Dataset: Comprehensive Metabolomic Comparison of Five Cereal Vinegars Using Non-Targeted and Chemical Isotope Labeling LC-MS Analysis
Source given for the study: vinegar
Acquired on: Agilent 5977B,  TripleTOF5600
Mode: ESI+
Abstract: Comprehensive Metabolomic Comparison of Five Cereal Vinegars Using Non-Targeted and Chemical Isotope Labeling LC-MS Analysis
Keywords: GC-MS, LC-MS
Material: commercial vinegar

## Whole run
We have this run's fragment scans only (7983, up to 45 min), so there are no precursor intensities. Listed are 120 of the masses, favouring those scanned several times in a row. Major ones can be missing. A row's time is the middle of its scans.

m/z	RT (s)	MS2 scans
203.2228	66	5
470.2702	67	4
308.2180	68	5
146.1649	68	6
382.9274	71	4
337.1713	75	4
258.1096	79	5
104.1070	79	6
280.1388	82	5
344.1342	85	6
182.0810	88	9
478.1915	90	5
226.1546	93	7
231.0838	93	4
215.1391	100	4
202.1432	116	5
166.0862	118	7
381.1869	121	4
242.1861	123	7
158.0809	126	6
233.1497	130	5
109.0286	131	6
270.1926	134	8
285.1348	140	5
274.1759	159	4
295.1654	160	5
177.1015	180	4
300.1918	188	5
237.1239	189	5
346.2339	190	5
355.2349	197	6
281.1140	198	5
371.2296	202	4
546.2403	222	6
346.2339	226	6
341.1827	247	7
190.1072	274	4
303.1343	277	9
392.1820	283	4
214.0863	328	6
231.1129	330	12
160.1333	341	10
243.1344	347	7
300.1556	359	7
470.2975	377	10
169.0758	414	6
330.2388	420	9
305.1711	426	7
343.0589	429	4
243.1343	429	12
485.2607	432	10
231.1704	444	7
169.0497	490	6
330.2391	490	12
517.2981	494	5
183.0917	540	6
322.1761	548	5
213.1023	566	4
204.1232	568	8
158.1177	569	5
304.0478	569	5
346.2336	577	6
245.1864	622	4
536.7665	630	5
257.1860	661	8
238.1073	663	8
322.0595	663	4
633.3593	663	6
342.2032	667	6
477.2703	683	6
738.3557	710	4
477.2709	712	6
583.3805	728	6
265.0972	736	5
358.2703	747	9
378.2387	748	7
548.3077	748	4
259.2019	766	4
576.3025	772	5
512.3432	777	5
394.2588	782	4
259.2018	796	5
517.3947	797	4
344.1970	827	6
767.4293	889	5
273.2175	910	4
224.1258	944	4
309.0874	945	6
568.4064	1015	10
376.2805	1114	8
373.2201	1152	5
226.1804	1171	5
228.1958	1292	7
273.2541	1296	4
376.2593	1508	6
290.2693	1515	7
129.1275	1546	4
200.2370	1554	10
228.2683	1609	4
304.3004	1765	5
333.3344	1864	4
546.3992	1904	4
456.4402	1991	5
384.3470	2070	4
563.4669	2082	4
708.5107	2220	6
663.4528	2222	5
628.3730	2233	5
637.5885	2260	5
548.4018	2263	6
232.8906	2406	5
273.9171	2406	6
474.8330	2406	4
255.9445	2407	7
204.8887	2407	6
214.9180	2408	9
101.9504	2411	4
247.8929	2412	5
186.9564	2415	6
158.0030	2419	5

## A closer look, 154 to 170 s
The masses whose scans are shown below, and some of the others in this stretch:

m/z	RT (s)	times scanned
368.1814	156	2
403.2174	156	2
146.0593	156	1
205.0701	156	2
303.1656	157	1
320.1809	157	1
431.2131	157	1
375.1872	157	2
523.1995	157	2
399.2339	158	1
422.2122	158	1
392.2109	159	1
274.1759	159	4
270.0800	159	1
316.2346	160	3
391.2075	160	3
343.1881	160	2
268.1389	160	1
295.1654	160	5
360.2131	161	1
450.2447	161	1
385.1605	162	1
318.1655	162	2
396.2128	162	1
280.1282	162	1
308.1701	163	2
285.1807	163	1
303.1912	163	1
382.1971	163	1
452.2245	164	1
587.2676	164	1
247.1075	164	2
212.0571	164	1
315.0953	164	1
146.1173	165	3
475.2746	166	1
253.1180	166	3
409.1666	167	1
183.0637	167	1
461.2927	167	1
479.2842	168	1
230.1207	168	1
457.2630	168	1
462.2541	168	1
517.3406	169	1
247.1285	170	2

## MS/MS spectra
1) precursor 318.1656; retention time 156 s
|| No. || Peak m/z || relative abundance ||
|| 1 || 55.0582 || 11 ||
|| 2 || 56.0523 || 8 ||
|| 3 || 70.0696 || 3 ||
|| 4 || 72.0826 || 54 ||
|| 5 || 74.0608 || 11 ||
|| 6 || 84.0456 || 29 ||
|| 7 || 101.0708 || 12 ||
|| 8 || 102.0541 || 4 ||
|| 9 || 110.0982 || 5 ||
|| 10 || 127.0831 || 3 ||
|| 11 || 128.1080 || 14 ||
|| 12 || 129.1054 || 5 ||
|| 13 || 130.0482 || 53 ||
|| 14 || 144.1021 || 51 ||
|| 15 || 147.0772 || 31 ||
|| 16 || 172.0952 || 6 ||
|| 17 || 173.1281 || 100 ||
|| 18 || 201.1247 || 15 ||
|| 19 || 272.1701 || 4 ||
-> C13H24N3O6+; most likely C13H23N3O6 as [M+H]+. No structure assigned. Confidence 0.94.
Peak assignments:
74.0608 C3H8NO+
84.0456 C4H6NO+
101.0708 C4H9N2O+
128.1080 C7H14NO+
144.1021 C7H14NO2+
147.0772 C5H11N2O3+
173.1281 C8H17N2O2+
201.1247 C9H17N2O3+

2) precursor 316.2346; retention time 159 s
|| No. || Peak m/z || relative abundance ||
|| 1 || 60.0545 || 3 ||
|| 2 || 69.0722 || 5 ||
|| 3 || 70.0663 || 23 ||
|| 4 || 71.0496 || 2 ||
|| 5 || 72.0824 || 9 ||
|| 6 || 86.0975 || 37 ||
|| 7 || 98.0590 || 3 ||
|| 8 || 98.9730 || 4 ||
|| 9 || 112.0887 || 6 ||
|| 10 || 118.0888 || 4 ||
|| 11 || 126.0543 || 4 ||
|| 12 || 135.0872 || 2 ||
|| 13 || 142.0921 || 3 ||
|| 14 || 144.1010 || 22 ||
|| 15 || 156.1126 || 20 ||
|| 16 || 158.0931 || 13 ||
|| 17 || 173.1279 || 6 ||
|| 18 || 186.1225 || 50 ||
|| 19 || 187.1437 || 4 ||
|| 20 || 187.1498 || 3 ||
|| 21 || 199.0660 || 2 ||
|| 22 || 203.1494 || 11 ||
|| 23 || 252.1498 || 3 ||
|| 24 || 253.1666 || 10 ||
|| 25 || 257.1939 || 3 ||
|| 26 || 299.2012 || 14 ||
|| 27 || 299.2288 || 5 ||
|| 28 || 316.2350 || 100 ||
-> C14H30N5O3+; most likely C14H29N5O3 as [M+H]+. No structure assigned. Confidence 0.93. Class: Carboxylic acids and derivatives.
Peak assignments:
70.0663 C4H8N+
71.0496 C4H7O+
86.0975 C5H12N+
126.0543 C6H8NO2+
156.1126 C7H14N3O+
158.0931 C6H12N3O2+
173.1279 C8H17N2O2+
187.1437 C9H19N2O2+
203.1494 C8H19N4O2+
253.1666 C12H21N4O2+
316.2350 C14H30N5O3+ precursor

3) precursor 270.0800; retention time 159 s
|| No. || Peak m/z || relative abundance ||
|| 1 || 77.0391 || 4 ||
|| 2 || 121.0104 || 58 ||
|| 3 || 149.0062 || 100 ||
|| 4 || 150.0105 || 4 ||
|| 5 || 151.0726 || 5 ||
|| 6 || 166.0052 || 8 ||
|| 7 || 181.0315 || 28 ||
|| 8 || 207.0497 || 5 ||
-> Candidate ion formulas, none certain: C12H16NO4S+, score 0.24.

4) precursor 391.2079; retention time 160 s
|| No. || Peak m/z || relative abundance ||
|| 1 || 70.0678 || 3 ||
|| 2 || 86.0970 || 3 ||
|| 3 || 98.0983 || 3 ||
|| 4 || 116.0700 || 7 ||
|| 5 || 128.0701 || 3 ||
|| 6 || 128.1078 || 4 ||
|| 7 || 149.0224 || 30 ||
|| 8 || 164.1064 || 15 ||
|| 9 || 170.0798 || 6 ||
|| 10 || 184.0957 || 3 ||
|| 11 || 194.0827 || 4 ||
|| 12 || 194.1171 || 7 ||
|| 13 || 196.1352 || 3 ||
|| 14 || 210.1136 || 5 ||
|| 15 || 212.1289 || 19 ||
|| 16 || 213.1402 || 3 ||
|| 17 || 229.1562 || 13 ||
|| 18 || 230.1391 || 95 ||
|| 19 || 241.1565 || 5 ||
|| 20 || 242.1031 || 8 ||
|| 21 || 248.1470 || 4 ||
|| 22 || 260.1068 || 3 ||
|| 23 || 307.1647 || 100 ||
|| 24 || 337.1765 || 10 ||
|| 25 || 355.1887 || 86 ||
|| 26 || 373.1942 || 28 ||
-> C17H31N2O8+; most likely C17H30N2O8 as [M+H]+. No structure assigned. Confidence 0.98. Class: Carboxylic acids and derivatives.
Candidates for C17H30N2O8 [M+H]+, with the chance of each:
CC(C)CC(NCC(=O)C(O)C(O)C(O)CO)C(=O)N1CCCC1C(=O)O (in silico) 0.15
other 0.85
Peak assignments:
116.0700 C5H10NO2+
128.1078 C7H14NO+
164.1064 C10H14NO+
194.0827 C10H12NO3+
194.1171 C11H16NO2+
210.1136 C11H16NO3+
212.1289 C11H18NO3+
229.1562 C11H21N2O3+
230.1391 C11H20NO4+
241.1565 C12H21N2O3+
242.1031 C11H16NO5+
307.1647 C16H23N2O4+
337.1765 C17H25N2O5+ loss of 3 H2O
355.1887 C17H27N2O6+ loss of 2 H2O

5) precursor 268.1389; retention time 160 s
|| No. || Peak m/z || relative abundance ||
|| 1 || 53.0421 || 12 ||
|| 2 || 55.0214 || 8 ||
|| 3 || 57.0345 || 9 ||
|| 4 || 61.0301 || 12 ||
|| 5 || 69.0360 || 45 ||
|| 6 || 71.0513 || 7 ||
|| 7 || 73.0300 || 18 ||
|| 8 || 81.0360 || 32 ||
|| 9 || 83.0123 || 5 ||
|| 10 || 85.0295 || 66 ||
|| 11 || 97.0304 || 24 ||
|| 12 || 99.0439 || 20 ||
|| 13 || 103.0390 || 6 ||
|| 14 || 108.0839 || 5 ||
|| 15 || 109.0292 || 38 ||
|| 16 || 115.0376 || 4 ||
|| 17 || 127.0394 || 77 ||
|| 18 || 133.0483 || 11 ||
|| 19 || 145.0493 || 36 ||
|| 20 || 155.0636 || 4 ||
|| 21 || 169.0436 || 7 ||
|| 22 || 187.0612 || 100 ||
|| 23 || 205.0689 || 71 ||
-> C10H22NO7+; most likely C10H18O7 as [M+NH4]+. No structure assigned. Confidence 0.99. Class: Organooxygen compounds.
Candidates for C10H18O7 [M+NH4]+, with the chance of each:
CCOC1OC(COC(C)=O)C(O)C(O)C1O (in silico) 0.12
other 0.88
Peak assignments:
57.0345 C3H5O+
83.0123 C4H3O2+
85.0295 C4H5O2+
99.0439 C5H7O2+
103.0390 C4H7O3+
109.0292 C6H5O2+
127.0394 C6H7O3+
145.0493 C6H9O4+
187.0612 C8H11O5+

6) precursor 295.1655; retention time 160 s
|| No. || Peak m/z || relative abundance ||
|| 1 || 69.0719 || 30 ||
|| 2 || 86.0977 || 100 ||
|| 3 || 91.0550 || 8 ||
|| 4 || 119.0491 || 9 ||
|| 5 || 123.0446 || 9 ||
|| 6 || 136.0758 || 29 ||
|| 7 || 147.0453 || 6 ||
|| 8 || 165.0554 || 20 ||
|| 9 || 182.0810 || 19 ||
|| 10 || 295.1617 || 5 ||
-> Composition C15H23N2O4+; not identified further. Confidence 1.00. Class: Carboxylic acids and derivatives.
Peak assignments:
86.0977 C5H12N+
91.0550 C7H7+
119.0491 C8H7O+
123.0446 C7H7O2+
136.0758 C8H10NO+
147.0453 C9H7O2+
165.0554 C9H9O3+
182.0810 C9H12NO3+

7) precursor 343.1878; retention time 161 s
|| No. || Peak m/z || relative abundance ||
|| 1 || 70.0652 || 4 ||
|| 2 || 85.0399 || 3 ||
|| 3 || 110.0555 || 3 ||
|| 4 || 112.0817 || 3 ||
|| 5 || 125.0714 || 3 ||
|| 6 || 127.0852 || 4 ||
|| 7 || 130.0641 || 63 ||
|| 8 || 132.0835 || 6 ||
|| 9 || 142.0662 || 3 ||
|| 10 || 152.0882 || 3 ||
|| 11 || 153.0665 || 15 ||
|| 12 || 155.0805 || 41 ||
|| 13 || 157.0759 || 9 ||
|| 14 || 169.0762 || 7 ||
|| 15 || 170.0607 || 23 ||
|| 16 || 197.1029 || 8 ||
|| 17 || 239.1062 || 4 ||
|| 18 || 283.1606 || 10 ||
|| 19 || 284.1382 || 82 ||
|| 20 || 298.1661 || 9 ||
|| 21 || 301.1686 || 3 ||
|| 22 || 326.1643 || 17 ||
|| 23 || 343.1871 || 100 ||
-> Tentatively NC(N)=NCCCC1NC(=O)C(Cc2c[nH]c3ccccc23)NC1=O or a related isomer (C17H22N6O2, [M+H]+). Confidence 0.55. Class: Indoles and derivatives.
Peak assignments:
70.0652 C4H8N+
142.0662 C10H8N+
153.0665 C7H9N2O2+
155.0805 C5H9N5O+•
157.0759 C10H9N2+
169.0762 C11H9N2+
170.0607 C11H8NO+
197.1029 C8H13N4O2+
298.1661 C16H20N5O+ loss of CH3NO
343.1871 C17H23N6O2+ precursor

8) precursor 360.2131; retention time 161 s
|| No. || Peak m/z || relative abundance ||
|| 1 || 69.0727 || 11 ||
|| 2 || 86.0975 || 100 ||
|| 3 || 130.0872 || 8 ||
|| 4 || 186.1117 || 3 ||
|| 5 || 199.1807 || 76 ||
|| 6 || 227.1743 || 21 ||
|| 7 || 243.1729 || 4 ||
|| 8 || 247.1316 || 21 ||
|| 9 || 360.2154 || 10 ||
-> C16H30N3O6+; most likely C16H29N3O6 as [M+H]+. No structure assigned. Confidence 0.98.
Candidates for C16H29N3O6 [M+H]+, with the chance of each:
Ile-Ile-Asp, CCC(C)C(N)C(=O)NC(C(=O)NC(CC(=O)O)C(=O)O)C(C)CC 0.11
Ile-Leu-Asp, CCC(C)C(N)C(=O)NC(CC(C)C)C(=O)NC(CC(=O)O)C(=O)O 0.09
Leu-Ile-Asp, CCC(C)C(NC(=O)C(N)CC(C)C)C(=O)NC(CC(=O)O)C(=O)O 0.08
Leu-Leu-Asp, CC(C)CC(N)C(=O)NC(CC(C)C)C(=O)NC(CC(=O)O)C(=O)O 0.06
other 0.66
Peak assignments:
86.0975 C5H12N+
130.0872 C6H12NO2+
199.1807 C11H23N2O+
227.1743 C12H23N2O2+
360.2154 C16H30N3O6+ precursor

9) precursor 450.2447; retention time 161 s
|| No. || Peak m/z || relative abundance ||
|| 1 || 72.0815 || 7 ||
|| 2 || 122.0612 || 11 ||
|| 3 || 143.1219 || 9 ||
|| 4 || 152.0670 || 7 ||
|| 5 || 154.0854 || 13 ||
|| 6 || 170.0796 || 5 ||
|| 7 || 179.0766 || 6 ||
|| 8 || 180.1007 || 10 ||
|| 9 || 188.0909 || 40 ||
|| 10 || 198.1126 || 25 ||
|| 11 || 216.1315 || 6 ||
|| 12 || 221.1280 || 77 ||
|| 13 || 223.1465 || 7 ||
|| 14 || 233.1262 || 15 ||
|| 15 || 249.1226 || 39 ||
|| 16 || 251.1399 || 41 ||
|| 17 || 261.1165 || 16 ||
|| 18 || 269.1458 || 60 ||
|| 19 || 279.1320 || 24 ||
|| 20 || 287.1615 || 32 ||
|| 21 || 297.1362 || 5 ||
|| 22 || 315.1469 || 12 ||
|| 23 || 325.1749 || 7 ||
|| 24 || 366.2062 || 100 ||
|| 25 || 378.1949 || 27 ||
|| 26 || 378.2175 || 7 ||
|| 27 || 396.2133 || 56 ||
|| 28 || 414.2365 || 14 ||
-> Mass differences fit 3 H2O to 396.2133. Small ions: 122.0612 C7H8NO+, 72.0815 C4H10N+.

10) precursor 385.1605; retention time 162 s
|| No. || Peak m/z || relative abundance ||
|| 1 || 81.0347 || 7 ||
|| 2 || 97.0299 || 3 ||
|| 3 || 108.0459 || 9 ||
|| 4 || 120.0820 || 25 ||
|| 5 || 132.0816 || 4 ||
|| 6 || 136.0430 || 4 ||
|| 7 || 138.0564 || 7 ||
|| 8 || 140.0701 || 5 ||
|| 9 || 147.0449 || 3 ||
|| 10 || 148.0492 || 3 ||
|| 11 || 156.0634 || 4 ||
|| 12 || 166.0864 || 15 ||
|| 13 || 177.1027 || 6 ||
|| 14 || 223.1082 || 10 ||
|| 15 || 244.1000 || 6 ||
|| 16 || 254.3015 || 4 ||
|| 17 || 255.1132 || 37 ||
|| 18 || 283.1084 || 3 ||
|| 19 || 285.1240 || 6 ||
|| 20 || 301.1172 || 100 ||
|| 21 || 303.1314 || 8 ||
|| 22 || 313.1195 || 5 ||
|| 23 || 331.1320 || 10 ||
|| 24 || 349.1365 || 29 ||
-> C17H25N2O8+; most likely C17H24N2O8 as [M+H]+. No structure assigned. Confidence 0.97.
Peak assignments:
81.0347 C5H5O+
120.0820 C8H10N+
132.0816 C9H10N+
138.0564 C7H8NO2+
140.0701 C7H10NO2+
166.0864 C9H12NO2+
177.1027 C10H13N2O+
223.1082 C11H15N2O3+
255.1132 C15H15N2O2+
285.1240 C16H17N2O3+
301.1172 C16H17N2O4+
313.1195 C17H17N2O4+

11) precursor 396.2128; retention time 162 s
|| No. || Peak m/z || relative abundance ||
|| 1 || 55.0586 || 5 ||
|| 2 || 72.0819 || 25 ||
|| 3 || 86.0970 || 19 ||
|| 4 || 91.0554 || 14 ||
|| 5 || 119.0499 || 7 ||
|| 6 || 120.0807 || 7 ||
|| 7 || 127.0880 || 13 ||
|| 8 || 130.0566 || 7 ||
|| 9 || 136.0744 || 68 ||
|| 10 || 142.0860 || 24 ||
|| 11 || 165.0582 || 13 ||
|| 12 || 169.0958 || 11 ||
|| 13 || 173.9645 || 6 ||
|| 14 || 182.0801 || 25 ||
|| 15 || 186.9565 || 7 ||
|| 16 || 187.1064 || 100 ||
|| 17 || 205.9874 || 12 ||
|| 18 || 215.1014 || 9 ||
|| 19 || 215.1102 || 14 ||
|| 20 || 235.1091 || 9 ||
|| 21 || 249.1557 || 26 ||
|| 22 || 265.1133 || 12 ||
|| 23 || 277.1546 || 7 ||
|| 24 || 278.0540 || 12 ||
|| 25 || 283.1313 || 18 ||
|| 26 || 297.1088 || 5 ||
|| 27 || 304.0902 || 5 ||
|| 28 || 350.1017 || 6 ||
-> Best ion formula, uncertain: C19H30N3O6+. Confidence 0.60.
Peak assignments:
72.0819 C4H10N+
86.0970 C5H12N+
91.0554 C7H7+
119.0499 C8H7O+
120.0807 C8H10N+
127.0880 C6H11N2O+
142.0860 C7H12NO2+
165.0582 C12H7N+•
235.1091 C12H15N2O3+
277.1546 C15H21N2O3+
297.1088 C13H17N2O6+ loss of C6H13N

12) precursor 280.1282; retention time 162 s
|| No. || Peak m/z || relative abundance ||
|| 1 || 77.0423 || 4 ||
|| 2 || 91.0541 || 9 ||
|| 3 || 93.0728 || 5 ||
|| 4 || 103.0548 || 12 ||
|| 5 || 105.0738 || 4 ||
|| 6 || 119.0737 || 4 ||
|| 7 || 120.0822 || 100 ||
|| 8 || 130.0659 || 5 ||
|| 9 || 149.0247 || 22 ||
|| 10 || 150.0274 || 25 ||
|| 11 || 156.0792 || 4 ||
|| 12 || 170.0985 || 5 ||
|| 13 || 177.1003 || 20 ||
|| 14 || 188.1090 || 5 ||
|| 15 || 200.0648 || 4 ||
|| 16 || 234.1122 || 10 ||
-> C13H18N3O4+; most likely C13H17N3O4 as [M+H]+. No structure assigned. Confidence 0.96.
Candidates for C13H17N3O4 [M+H]+, with the chance of each:
Gly-Phe-Gly, NCC(=O)NC(Cc1ccccc1)C(=O)NCC(=O)O 0.26
other 0.74
Peak assignments:
91.0541 C7H7+
103.0548 C8H7+
120.0822 C8H10N+
130.0659 C9H8N+
149.0247 C8H5O3+

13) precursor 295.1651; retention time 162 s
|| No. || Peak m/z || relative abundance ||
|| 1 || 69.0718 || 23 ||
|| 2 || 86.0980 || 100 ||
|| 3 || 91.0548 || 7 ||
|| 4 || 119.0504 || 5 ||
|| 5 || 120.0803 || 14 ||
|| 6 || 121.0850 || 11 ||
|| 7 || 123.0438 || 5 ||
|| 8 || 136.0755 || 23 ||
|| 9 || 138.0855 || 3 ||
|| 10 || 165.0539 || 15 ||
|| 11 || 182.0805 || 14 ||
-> Composition C15H23N2O4+; not identified further. Much of the strong signal is not assigned to this ion.

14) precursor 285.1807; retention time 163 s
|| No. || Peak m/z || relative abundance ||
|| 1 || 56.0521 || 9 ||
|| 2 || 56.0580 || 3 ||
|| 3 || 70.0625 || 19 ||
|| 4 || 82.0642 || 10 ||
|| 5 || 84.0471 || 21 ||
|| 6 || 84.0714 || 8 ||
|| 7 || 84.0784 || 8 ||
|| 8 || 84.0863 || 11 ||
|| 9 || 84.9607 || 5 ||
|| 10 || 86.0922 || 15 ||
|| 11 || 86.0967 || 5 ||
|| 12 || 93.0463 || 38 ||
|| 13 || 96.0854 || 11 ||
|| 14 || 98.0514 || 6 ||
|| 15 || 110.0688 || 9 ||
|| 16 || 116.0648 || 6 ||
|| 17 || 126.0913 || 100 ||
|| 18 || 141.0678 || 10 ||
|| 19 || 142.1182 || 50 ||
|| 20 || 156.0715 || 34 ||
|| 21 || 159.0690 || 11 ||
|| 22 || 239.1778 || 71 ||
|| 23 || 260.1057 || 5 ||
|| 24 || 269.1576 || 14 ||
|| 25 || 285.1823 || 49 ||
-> C14H25N2O4+; most likely C14H24N2O4 as [M+H]+. No structure assigned.

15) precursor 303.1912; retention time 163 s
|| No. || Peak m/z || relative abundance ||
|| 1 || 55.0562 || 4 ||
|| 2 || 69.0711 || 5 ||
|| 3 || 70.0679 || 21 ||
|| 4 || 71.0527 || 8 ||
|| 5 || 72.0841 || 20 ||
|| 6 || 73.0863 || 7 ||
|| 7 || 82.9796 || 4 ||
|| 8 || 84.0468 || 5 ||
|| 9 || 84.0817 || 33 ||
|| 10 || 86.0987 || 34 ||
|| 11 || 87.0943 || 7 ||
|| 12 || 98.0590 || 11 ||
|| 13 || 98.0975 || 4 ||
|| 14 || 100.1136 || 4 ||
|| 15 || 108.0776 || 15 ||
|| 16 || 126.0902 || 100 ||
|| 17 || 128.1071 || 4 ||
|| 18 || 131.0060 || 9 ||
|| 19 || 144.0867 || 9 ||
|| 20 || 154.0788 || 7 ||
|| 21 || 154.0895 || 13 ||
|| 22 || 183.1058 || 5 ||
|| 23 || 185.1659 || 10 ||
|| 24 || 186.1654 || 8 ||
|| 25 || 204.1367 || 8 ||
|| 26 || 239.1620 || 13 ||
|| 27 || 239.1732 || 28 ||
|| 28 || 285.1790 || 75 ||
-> Best ion formula, uncertain: C14H27N2O5+. This ion alone may not settle the call.

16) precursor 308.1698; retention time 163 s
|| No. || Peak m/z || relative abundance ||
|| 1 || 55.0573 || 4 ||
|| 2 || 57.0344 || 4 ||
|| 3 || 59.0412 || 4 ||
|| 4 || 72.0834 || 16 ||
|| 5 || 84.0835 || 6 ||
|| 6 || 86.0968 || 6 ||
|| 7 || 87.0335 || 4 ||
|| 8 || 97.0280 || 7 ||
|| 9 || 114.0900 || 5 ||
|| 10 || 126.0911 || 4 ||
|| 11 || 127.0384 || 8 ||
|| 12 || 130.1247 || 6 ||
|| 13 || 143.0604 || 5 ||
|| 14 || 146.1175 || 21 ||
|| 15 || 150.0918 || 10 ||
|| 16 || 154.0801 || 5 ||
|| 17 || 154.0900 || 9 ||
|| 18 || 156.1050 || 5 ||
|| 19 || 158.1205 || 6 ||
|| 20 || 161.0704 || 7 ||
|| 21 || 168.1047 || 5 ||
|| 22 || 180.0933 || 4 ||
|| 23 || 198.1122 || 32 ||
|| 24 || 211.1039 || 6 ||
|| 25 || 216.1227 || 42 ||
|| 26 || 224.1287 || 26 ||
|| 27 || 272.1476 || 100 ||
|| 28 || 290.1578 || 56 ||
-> Mass differences fit C6H10O5 to 146.1175. Small ions: 86.0968 C5H12N+.

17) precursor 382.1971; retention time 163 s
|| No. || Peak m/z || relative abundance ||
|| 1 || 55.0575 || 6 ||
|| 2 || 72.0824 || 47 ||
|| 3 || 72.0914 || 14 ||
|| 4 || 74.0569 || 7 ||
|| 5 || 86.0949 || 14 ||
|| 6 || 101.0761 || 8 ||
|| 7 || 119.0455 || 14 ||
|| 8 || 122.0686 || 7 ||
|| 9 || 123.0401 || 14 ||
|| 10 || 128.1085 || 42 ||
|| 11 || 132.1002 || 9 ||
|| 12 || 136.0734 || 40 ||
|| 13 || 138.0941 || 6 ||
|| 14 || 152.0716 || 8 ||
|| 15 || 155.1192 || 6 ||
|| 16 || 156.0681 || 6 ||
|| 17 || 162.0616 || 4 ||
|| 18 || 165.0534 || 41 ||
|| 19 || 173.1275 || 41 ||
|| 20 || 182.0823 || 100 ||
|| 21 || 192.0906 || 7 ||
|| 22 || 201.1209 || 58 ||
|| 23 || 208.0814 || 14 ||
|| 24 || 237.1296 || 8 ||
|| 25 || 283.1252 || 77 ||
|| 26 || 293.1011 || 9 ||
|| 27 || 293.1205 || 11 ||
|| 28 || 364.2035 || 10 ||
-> C18H28N3O6+; most likely C18H27N3O6 as [M+H]+. No structure assigned.

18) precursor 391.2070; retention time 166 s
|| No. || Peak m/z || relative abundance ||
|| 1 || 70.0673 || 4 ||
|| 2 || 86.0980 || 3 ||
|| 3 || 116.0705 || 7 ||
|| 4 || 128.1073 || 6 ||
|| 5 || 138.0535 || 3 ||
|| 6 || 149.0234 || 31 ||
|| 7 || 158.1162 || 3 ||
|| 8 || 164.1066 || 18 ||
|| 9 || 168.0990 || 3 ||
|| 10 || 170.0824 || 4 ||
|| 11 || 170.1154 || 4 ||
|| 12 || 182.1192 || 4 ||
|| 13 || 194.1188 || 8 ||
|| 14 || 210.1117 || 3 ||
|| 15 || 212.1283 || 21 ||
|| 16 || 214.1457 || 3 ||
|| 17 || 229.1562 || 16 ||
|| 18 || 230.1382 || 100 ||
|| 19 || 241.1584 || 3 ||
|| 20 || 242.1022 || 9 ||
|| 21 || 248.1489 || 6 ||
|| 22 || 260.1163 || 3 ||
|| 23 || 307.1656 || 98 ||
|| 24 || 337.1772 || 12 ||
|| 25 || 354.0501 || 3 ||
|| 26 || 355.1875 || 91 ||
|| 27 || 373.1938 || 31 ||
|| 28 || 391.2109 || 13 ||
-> C17H31N2O8+; most likely C17H30N2O8 as [M+H]+. No structure assigned. Confidence 0.98. Class: Carboxylic acids and derivatives.
Candidates for C17H30N2O8 [M+H]+, with the chance of each:
CC(C)CC(NCC(=O)C(O)C(O)C(O)CO)C(=O)N1CCCC1C(=O)O (in silico) 0.15
other 0.85
Peak assignments:
116.0705 C5H10NO2+
128.1073 C7H14NO+
149.0234 C8H5O3+
164.1066 C10H14NO+
170.0824 C8H12NO3+
194.1188 C11H16NO2+
212.1283 C11H18NO3+
229.1562 C11H21N2O3+
230.1382 C11H20NO4+
242.1022 C11H16NO5+
248.1489 C11H22NO5+
307.1656 C16H23N2O4+
337.1772 C17H25N2O5+ loss of 3 H2O
355.1875 C17H27N2O6+ loss of 2 H2O
391.2109 C17H31N2O8+ precursor

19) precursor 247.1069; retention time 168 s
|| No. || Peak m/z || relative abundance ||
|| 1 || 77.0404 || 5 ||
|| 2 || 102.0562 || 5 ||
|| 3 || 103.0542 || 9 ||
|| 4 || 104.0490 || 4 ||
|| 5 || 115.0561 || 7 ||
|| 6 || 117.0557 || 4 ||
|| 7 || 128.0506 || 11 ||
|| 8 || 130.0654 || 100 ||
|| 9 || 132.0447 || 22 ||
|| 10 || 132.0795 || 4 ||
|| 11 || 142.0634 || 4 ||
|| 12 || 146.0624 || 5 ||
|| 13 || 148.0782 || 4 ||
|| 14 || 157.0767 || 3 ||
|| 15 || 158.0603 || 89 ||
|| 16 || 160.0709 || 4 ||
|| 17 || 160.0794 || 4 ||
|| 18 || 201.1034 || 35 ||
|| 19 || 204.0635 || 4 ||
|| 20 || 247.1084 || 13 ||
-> Composition C13H15N2O3+; not identified further. Confidence 1.00. Class: Carboxylic acids and derivatives.
Peak assignments:
102.0562 C4H8NO2+
103.0542 C8H7+
117.0557 C5H9O3+
128.0506 C9H6N+
130.0654 C9H8N+
132.0447 C8H6NO+
158.0603 C10H8NO+ loss of C3H7NO2
201.1034 C12H13N2O+ loss of CH2O2
247.1084 C13H15N2O3+ precursor

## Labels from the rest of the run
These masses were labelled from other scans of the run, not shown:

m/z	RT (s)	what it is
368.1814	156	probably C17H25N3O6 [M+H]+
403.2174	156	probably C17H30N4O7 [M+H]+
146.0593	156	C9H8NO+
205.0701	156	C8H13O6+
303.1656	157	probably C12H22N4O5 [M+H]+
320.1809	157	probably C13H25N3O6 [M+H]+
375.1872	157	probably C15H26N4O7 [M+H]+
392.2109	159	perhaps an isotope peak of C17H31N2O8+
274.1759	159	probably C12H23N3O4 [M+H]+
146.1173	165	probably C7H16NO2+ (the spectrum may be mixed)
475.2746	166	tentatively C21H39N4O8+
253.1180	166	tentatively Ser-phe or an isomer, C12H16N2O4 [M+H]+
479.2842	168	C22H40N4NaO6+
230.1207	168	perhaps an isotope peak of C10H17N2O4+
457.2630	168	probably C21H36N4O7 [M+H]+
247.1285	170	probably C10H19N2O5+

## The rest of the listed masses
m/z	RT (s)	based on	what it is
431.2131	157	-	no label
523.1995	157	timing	probably [2M+Na]+ of the molecule that gives 268.1389 (C10H18O7)
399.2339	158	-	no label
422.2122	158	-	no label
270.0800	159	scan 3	no label
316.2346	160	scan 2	probably C14H29N5O3 [M+H]+
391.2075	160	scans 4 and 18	probably C17H30N2O8 [M+H]+
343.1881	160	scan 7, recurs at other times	tentatively NC(N)=NCCCC1NC(=O)C(Cc2c[nH]c3ccccc23)NC1=O or an isomer, C17H22N6O2 [M+H]+ (perhaps background, or a peak's tail)
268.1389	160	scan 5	probably C10H18O7 [M+NH4]+
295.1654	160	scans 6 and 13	C15H23N2O4+
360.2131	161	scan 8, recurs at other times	probably C16H29N3O6 [M+H]+ (perhaps background, or a peak's tail)
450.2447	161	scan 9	no label
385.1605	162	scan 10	probably C17H24N2O8 [M+H]+
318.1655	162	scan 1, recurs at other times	probably C13H23N3O6 [M+H]+ (perhaps background, or a peak's tail)
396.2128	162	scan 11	tentatively C19H30N3O6+
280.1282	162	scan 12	probably C13H17N3O4 [M+H]+
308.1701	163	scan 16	no label
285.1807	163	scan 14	probably C14H24N2O4 [M+H]+
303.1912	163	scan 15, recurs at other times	tentatively C14H27N2O5+ (perhaps background, or a peak's tail)
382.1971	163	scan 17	probably C18H27N3O6 [M+H]+
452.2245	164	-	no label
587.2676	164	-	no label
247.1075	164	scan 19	C13H15N2O3+
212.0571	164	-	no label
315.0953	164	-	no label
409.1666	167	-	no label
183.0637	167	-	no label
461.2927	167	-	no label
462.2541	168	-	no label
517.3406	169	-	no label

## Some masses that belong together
- At 160 s, 2 masses probably come from one molecule, C10H18O7: 268.1389 [M+NH4]+ and 523.1995 [2M+Na]+.